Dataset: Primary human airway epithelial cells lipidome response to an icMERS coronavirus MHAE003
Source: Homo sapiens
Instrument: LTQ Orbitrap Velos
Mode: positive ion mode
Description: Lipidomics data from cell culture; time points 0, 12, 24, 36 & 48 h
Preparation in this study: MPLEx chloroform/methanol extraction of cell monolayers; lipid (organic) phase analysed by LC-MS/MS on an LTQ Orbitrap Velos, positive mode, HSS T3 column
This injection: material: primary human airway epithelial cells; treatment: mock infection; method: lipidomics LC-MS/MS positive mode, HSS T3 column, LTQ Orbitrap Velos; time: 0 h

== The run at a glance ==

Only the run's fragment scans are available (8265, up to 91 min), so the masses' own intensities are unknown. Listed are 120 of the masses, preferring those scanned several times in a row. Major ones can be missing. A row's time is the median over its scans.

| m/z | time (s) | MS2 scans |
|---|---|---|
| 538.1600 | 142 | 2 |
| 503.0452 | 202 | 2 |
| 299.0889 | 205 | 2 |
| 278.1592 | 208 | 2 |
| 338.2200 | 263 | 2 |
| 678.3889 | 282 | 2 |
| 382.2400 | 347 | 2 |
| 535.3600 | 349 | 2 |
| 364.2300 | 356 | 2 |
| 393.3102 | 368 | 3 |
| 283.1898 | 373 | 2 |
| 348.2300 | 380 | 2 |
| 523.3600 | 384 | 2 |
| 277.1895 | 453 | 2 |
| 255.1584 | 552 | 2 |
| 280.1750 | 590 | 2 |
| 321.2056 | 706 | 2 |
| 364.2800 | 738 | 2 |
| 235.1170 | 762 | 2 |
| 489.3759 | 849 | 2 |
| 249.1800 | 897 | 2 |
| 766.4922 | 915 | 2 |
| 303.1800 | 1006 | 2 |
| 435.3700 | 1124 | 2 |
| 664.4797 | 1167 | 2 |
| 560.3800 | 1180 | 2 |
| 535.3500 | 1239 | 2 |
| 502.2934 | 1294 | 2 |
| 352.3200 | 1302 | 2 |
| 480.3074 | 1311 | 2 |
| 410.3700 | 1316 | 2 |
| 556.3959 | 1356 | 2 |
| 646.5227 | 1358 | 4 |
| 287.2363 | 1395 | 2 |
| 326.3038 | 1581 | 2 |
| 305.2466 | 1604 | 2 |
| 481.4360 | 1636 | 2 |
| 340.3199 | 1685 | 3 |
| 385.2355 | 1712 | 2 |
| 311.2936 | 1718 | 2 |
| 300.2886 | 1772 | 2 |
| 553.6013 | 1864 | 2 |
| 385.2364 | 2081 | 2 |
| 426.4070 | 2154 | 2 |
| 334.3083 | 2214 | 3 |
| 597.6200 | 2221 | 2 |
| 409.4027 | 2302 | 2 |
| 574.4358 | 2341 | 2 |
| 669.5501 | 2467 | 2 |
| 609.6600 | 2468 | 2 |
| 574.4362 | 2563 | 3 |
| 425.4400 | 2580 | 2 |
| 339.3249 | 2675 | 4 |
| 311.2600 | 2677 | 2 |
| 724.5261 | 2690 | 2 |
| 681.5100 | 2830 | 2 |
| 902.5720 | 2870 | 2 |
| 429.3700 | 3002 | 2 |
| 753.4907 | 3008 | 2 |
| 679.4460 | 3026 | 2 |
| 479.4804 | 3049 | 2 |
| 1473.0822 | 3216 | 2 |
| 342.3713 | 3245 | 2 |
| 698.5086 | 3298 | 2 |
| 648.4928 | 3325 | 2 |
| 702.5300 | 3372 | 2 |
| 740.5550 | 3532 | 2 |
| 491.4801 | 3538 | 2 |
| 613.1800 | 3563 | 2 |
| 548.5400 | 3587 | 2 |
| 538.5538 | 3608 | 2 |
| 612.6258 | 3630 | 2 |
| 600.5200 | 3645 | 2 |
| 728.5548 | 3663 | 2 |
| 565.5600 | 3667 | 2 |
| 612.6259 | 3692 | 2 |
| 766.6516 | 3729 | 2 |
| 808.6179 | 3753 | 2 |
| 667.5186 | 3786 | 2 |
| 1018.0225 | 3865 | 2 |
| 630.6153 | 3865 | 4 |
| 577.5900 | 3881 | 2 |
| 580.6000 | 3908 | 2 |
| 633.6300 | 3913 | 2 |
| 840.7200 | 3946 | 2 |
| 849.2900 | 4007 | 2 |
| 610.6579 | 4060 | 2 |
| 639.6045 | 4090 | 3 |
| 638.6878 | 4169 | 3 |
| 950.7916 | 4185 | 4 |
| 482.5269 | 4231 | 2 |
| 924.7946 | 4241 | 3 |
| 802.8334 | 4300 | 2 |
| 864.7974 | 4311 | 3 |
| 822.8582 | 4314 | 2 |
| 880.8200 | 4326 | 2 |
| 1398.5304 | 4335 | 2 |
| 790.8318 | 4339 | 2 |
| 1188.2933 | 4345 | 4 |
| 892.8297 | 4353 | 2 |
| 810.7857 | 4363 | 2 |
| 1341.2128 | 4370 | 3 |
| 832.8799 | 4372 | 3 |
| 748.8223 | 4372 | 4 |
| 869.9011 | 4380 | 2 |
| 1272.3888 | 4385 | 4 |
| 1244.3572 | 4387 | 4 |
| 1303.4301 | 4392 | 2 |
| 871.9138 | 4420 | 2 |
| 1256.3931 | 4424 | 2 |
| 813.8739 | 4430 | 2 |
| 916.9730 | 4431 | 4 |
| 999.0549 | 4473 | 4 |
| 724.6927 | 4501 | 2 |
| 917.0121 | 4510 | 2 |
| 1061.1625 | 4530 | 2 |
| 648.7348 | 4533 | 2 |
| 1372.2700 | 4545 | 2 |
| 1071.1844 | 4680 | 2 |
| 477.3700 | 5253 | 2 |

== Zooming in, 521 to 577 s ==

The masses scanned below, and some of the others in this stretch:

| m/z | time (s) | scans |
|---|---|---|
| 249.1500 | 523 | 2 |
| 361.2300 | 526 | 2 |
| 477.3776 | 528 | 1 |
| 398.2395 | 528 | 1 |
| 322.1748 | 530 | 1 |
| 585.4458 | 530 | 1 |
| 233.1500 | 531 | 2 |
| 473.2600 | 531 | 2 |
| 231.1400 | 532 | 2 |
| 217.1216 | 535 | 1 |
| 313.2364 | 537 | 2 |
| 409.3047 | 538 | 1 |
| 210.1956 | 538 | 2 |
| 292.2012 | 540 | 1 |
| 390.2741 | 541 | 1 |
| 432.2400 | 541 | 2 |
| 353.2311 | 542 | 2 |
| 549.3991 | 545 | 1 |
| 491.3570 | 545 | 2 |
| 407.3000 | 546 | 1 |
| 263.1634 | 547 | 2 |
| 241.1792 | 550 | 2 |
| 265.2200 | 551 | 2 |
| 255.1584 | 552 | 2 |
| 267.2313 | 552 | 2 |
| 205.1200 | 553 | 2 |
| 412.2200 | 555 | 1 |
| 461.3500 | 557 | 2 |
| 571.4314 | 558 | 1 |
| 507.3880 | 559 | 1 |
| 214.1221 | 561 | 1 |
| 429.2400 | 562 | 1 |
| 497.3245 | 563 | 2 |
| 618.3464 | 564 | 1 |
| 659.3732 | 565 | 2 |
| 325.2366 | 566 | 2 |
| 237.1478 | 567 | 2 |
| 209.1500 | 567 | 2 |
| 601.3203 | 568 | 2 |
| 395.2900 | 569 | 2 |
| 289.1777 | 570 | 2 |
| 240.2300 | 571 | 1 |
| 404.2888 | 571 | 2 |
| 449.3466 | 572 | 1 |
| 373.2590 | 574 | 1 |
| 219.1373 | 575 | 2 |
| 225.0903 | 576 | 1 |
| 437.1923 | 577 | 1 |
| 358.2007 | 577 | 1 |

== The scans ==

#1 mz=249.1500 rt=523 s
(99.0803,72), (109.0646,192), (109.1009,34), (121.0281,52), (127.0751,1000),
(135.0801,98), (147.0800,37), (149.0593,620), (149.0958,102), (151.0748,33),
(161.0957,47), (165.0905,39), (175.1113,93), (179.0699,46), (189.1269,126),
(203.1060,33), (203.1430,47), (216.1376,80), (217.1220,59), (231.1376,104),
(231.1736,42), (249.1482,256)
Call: Ion C15H21O3+, likely [M+H]+ of C15H20O3; structure open. Confidence 0.82.
Peaks: m/z 249.1482 C15H21O3+ precursor; m/z 231.1376 C15H19O2+ loss of H2O; m/z 217.1220 C14H17O2+ loss of CH4O; m/z 203.1430 C14H19O+ loss of CH2O2; m/z 189.1269 C13H17O+ loss of C2H4O2; m/z 179.0699 C10H11O3+ loss of C5H10; m/z 175.1113 C12H15O+ loss of C3H6O2; m/z 161.0957 C11H13O+ loss of C4H8O2; m/z 149.0958 C10H13O+ loss of C5H8O2; m/z 149.0593 C9H9O2+ loss of C6H12O; m/z 135.0801 C9H11O+ loss of C6H10O2; m/z 127.0751 C7H11O2+ loss of C8H10O; m/z 121.0281 C7H5O2+ loss of C8H16O; m/z 109.0646 C7H9O+ loss of C8H12O2; m/z 99.0803 C6H11O+ loss of C9H10O2

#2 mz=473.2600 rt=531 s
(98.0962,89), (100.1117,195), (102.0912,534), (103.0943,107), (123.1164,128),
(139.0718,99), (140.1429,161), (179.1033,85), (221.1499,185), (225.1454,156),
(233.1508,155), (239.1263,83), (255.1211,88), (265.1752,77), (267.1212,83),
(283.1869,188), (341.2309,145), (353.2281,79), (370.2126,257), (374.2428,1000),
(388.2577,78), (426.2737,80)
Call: Fragments with one fitting formula: 140.1429 C9H18N+, 123.1164 C9H15+, 100.1117 C6H14N+, 98.0962 C6H12N+. No confident formula. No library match.

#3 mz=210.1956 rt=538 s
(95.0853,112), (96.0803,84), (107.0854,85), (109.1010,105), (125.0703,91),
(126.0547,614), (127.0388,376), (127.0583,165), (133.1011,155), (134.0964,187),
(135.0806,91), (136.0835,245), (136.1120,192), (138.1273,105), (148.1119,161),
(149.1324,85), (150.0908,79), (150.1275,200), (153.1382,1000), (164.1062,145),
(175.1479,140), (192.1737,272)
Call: Ion C12H24N3+, likely [M+H]+ of C12H23N3; structure open.

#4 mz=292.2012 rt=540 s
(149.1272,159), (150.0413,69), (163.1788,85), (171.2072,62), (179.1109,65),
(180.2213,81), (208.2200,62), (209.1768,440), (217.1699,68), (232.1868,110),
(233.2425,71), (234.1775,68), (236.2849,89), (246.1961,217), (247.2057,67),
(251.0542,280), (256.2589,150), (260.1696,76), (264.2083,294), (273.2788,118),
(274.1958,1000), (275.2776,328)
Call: Precursor loses CO to 264.2083, CH2O2 to 246.1961. No confident formula. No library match.

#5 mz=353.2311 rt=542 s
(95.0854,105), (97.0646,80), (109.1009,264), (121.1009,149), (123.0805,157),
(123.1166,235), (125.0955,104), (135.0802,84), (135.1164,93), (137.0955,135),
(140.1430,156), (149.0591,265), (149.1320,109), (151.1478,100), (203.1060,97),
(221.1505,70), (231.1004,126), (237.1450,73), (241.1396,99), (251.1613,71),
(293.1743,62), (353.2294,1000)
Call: Composition C20H33O5+; not identified further. Confidence 0.97.
Peaks: m/z 353.2294 C20H33O5+ precursor; m/z 293.1743 C17H25O4+ loss of C3H8O; m/z 151.1478 C11H19+; m/z 149.1320 C11H17+; m/z 149.0591 C9H9O2+; m/z 137.0955 C9H13O+; m/z 135.1164 C10H15+; m/z 135.0802 C9H11O+; m/z 125.0955 C8H13O+; m/z 123.1166 C9H15+; m/z 123.0805 C8H11O+; m/z 121.1009 C9H13+; m/z 109.1009 C8H13+; m/z 97.0646 C6H9O+; m/z 95.0854 C7H11+

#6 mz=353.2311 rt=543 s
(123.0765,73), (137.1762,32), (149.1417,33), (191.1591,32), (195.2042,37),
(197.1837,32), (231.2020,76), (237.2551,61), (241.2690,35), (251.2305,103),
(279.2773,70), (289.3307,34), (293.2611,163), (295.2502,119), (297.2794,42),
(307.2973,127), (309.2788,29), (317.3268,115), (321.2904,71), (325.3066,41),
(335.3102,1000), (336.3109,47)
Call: Composition C20H33O5+; not identified further. This scan alone may not settle the call. Much of the strong signal is not assigned to this ion.

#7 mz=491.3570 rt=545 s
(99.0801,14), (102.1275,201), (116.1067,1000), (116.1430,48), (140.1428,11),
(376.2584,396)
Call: Fragments with one fitting formula: 102.1275 C6H16N+. Formula candidates: C27H47N4O4+, score 0.17. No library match.

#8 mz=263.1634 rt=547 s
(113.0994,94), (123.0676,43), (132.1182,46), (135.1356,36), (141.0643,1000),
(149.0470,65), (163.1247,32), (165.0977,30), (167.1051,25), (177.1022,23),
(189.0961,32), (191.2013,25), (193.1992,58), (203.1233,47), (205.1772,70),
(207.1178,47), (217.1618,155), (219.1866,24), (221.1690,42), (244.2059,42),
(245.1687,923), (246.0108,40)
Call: Composition C16H23O3+; not identified further. This scan alone may not settle the call. Much of the strong signal is not assigned to this ion.

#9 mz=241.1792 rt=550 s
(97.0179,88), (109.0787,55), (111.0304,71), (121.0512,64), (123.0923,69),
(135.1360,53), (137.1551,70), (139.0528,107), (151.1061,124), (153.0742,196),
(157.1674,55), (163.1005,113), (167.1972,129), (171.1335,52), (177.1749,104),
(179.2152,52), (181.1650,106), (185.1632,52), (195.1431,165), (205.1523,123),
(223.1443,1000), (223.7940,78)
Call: Composition C14H25O3+; not identified further. This scan alone may not settle the call. Much of the strong signal is not assigned to this ion.

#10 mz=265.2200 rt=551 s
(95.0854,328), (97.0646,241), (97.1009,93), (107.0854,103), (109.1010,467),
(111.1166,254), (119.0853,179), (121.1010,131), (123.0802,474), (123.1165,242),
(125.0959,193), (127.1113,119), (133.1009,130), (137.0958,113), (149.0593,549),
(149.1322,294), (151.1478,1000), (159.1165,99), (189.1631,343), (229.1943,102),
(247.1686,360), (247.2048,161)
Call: No confident formula. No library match.

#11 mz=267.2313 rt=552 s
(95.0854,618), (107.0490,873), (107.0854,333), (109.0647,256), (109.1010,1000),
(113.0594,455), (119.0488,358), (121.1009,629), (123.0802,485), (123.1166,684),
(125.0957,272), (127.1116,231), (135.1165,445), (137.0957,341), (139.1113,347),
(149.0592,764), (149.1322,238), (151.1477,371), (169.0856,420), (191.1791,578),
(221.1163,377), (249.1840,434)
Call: Ion C17H31O2+, likely [M+H]+ of C17H30O2; structure open. Confidence 0.86.
Peaks: m/z 191.1791 C14H23+ loss of C3H8O2; m/z 151.1477 C11H19+ loss of C6H12O2; m/z 149.1322 C11H17+ loss of C6H14O2; m/z 139.1113 C9H15O+ loss of C8H16O; m/z 137.0957 C9H13O+ loss of C8H18O; m/z 135.1165 C10H15+ loss of C7H16O2; m/z 127.1116 C8H15O+ loss of C9H16O; m/z 125.0957 C8H13O+ loss of C9H18O; m/z 123.1166 C9H15+ loss of C8H16O2; m/z 123.0802 C8H11O+ loss of C9H20O; m/z 121.1009 C9H13+ loss of C8H18O2; m/z 113.0594 C6H9O2+ loss of C11H22; m/z 109.1010 C8H13+ loss of C9H18O2; m/z 109.0647 C7H9O+ loss of C10H22O; m/z 107.0854 C8H11+ loss of C9H20O2; m/z 107.0490 C7H7O+; m/z 95.0854 C7H11+ loss of C10H20O2

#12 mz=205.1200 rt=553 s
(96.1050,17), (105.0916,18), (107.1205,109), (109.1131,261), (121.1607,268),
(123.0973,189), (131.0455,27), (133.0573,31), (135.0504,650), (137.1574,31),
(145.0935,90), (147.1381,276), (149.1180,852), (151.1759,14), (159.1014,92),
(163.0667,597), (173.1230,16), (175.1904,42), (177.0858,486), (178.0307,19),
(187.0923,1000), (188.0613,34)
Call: Ion formula probably C13H17O2+. This scan alone may not settle the call. Much of the strong signal is not assigned to this ion.

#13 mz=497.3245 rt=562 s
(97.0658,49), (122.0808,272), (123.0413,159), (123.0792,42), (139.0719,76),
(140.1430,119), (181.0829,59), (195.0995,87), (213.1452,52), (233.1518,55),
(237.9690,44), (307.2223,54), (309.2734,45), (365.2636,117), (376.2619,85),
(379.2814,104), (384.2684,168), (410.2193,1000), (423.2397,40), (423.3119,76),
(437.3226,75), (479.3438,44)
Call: Fragments with one fitting formula: 140.1430 C9H18N+, 122.0808 C4H12NO3+. No confident formula. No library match.

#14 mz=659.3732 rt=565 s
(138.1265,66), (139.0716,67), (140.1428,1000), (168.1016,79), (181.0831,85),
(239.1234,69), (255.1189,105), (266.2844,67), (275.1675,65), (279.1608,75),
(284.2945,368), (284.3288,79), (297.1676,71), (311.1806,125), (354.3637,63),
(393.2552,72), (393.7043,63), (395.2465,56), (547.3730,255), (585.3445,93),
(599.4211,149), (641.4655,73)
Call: Composition C32H55N2O12+; not identified further. This ion alone may not settle the call. Confidence 0.93.
Peaks: m/z 547.3730 C31H51N2O6+ loss of CH4O6; m/z 297.1676 C16H25O5+; m/z 284.3288 C19H42N+; m/z 284.2945 C18H38NO+; m/z 266.2844 C18H36N+; m/z 255.1189 C8H19N2O7+; m/z 239.1234 C8H19N2O6+; m/z 168.1016 C9H14NO2+; m/z 140.1428 C9H18N+; m/z 139.0716 C3H11N2O4+; m/z 138.1265 C9H16N+

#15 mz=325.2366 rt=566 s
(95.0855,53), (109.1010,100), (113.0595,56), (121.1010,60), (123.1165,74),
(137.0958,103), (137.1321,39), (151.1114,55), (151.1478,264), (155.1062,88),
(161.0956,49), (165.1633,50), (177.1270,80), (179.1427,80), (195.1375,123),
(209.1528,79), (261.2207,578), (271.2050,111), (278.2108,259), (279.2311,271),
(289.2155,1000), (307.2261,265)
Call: Ion C19H33O4+, likely [M+H]+ of C19H32O4; structure open. Confidence 0.92.
Peaks: m/z 307.2261 C19H31O3+ loss of H2O; m/z 289.2155 C19H29O2+ loss of 2 H2O; m/z 279.2311 C18H31O2+ loss of CH2O2; m/z 271.2050 C19H27O+ loss of 3 H2O; m/z 261.2207 C18H29O+ loss of CH2O2 + H2O; m/z 209.1528 C13H21O2+ loss of C6H12O2; m/z 195.1375 C12H19O2+ loss of C7H14O2; m/z 179.1427 C12H19O+ loss of C7H14O3; m/z 177.1270 C12H17O+ loss of C7H16O3; m/z 165.1633 C12H21+ loss of C7H12O4; m/z 161.0956 C11H13O+; m/z 155.1062 C9H15O2+ loss of C10H18O2; m/z 151.1478 C11H19+ loss of C8H14O4; m/z 151.1114 C10H15O+ loss of C9H18O3; m/z 137.0958 C9H13O+ loss of C10H20O3; m/z 123.1165 C9H15+; m/z 121.1010 C9H13+; m/z 113.0595 C6H9O2+; m/z 109.1010 C8H13+; m/z 95.0855 C7H11+

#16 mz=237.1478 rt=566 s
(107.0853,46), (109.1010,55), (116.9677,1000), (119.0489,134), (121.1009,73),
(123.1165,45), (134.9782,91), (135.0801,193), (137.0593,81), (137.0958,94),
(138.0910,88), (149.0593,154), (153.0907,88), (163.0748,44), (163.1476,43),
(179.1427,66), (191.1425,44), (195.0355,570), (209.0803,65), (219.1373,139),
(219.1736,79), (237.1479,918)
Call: Ion C14H21O3+, likely [M+H]+ of C14H20O3; structure open.

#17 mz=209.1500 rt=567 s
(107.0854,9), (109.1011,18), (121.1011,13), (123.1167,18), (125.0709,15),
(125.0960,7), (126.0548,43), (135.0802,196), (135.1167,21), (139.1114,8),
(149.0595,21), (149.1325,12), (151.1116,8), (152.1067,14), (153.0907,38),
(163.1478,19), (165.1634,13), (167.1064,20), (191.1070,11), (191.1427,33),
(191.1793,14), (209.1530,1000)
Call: Ion C13H21O2+, likely [M+H]+ of C13H20O2; structure open. Confidence 0.74.
Peaks: m/z 209.1530 C13H21O2+ precursor; m/z 191.1427 C13H19O+ loss of H2O; m/z 167.1064 C10H15O2+ loss of C3H6; m/z 165.1634 C12H21+ loss of CO2; m/z 163.1478 C12H19+ loss of CH2O2; m/z 153.0907 C9H13O2+ loss of C4H8; m/z 151.1116 C10H15O+ loss of C3H6O; m/z 149.1325 C11H17+ loss of C2H4O2; m/z 139.1114 C9H15O+ loss of C4H6O; m/z 135.1167 C10H15+ loss of C3H6O2; m/z 135.0802 C9H11O+ loss of C4H10O; m/z 123.1167 C9H15+ loss of C4H6O2; m/z 121.1011 C9H13+ loss of C4H8O2; m/z 109.1011 C8H13+ loss of C5H8O2; m/z 107.0854 C8H11+ loss of C5H10O2

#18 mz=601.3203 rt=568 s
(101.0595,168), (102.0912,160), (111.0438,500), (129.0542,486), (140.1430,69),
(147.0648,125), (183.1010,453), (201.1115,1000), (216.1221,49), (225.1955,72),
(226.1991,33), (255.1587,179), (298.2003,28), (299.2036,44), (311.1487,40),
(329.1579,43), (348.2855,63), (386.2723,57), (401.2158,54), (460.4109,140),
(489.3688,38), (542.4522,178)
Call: [M+H]+ of C30H48O12, probably (AA-BD)3 cyclic, O=C1CCCCC(=O)OCCCCOC(=O)CCCCC(=O)OCCCCOC(=O)CCCCC(=O)OCCCCO1. Confidence 0.78. Class: Carboxylic acids and derivatives.
Peaks: m/z 401.2158 C20H33O8+; m/z 329.1579 C16H25O7+; m/z 255.1587 C14H23O4+; m/z 201.1115 C10H17O4+; m/z 183.1010 C10H15O3+; m/z 147.0648 C6H11O4+; m/z 129.0542 C6H9O3+; m/z 111.0438 C6H7O2+; m/z 101.0595 C5H9O2+
Possible structures for C30H48O12 [M+H]+ (probability): 78% (AA-BD)3 cyclic, O=C1CCCCC(=O)OCCCCOC(=O)CCCCC(=O)OCCCCOC(=O)CCCCC(=O)OCCCCO1; 22% other

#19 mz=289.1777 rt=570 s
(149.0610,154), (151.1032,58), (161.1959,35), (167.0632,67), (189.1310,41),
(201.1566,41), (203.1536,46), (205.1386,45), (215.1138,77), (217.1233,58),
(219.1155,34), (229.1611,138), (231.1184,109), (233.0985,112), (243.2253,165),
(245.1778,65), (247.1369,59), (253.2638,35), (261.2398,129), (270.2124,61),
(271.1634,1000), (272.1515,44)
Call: Ion formula probably C18H25O3+. This spectrum alone may not be enough to confirm it.

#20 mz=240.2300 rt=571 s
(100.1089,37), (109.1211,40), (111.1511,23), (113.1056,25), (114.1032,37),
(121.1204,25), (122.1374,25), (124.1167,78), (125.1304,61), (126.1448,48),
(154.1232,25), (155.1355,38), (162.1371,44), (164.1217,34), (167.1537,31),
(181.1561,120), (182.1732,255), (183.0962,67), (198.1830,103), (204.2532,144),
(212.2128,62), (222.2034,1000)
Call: Precursor loses HCl to 204.2532, C3H6 to 198.1830, C3H9N to 181.1561. No confident formula. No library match.

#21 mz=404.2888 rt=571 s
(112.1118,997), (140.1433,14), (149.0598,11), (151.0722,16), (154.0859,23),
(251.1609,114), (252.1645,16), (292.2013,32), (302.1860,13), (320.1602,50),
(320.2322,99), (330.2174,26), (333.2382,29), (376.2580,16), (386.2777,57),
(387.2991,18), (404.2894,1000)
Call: Composition C23H38N3O3+; not identified further. Confidence 0.97.
Peaks: m/z 404.2894 C23H38N3O3+ precursor; m/z 386.2777 C23H36N3O2+ loss of H2O; m/z 320.2322 C18H30N3O2+ loss of C5H8O; m/z 251.1609 C13H21N3O2+•; m/z 112.1118 C7H14N+

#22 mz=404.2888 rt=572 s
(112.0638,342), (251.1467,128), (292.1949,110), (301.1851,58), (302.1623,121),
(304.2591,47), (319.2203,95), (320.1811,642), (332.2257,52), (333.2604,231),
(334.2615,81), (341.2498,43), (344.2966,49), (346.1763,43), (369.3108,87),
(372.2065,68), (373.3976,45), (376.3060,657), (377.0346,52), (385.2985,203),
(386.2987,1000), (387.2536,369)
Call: Composition C23H38N3O3+; not identified further. This scan alone may not settle the call. Much of the strong signal is not assigned to this ion.

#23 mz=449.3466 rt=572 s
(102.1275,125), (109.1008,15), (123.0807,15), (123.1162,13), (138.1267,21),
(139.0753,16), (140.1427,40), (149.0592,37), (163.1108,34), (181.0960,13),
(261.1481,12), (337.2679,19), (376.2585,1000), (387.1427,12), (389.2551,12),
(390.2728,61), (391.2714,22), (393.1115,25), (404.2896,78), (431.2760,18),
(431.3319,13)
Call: Fragments with one fitting formula: 102.1275 C6H16N+. Formula candidates: C25H45N4O3+, score 0.28. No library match.

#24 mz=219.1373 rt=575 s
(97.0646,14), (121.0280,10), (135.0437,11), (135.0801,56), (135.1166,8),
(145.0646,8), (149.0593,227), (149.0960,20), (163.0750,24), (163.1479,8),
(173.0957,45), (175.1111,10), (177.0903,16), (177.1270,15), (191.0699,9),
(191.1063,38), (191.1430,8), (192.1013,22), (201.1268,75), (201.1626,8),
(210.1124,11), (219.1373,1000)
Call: Composition C14H19O2+; not identified further. Confidence 1.00.
Peaks: m/z 219.1373 C14H19O2+ precursor; m/z 201.1268 C14H17O+ loss of H2O; m/z 191.1063 C12H15O2+ loss of C2H4; m/z 177.1270 C12H17O+ loss of C2H2O; m/z 177.0903 C11H13O2+ loss of C3H6; m/z 175.1111 C12H15O+ loss of C2H4O; m/z 173.0957 C12H13O+ loss of C2H6O; m/z 163.0750 C10H11O2+ loss of C4H8; m/z 149.0960 C10H13O+ loss of C4H6O; m/z 149.0593 C9H9O2+ loss of C5H10; m/z 135.0801 C9H11O+ loss of C5H8O; m/z 135.0437 C8H7O2+ loss of C6H12; m/z 121.0280 C7H5O2+ loss of C7H14; m/z 97.0646 C6H9O+ loss of C8H10O

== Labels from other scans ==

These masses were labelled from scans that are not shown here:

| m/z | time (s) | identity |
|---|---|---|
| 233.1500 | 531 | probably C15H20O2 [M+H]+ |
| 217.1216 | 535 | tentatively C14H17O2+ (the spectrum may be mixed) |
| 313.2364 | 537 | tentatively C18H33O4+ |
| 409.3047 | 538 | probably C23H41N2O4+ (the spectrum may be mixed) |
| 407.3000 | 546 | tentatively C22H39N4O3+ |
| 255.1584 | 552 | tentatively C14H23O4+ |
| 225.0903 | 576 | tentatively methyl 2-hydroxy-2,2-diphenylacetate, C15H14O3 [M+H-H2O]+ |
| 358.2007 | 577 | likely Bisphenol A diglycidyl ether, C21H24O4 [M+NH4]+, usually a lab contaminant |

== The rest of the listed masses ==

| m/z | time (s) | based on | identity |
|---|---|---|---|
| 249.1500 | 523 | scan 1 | probably C15H20O3 [M+H]+ |
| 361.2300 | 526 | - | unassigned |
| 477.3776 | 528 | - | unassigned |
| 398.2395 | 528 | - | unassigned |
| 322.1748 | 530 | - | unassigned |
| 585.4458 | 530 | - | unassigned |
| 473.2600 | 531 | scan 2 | unassigned |
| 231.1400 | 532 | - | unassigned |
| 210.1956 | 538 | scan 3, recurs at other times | probably C12H23N3 [M+H]+ (perhaps background, or a peak's tail) |
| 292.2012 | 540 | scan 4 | unassigned |
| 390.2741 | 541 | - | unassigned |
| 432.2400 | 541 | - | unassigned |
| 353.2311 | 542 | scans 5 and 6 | C20H33O5+ |
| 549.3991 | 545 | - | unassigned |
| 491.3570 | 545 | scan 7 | unassigned |
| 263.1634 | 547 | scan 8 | probably C16H23O3+ (the spectrum may be mixed) |
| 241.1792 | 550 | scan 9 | probably C14H25O3+ (the spectrum may be mixed) |
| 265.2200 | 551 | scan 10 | unassigned |
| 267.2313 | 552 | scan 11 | probably C17H30O2 [M+H]+ |
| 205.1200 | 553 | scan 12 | tentatively C13H17O2+ (the spectrum may be mixed) |
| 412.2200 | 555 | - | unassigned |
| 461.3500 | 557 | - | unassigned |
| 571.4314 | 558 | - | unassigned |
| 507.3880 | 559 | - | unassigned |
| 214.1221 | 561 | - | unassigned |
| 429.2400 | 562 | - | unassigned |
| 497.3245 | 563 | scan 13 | unassigned |
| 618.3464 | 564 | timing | probably [M+NH4]+ of the molecule that gives 601.3203 (likely (AA-BD)3 cyclic), usually a lab contaminant |
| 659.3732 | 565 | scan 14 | probably C32H55N2O12+ |
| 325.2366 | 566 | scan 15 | probably C19H32O4 [M+H]+ |
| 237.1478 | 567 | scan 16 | probably C14H20O3 [M+H]+ |
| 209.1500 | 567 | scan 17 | probably C13H20O2 [M+H]+ |
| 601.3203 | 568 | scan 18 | likely (AA-BD)3 cyclic, C30H48O12 [M+H]+, usually a lab contaminant |
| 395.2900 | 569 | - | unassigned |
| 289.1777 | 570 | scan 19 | tentatively C18H25O3+ |
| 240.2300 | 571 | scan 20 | unassigned |
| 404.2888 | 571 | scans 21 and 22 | C23H38N3O3+ |
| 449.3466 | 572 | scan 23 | unassigned |
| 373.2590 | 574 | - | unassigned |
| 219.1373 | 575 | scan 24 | C14H19O2+ |
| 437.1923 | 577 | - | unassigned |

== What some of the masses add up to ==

- At 568 s, 2 masses probably come from one molecule, likely (AA-BD)3 cyclic (C30H48O12), usually a lab contaminant: 601.3203 [M+H]+ and 618.3464 [M+NH4]+.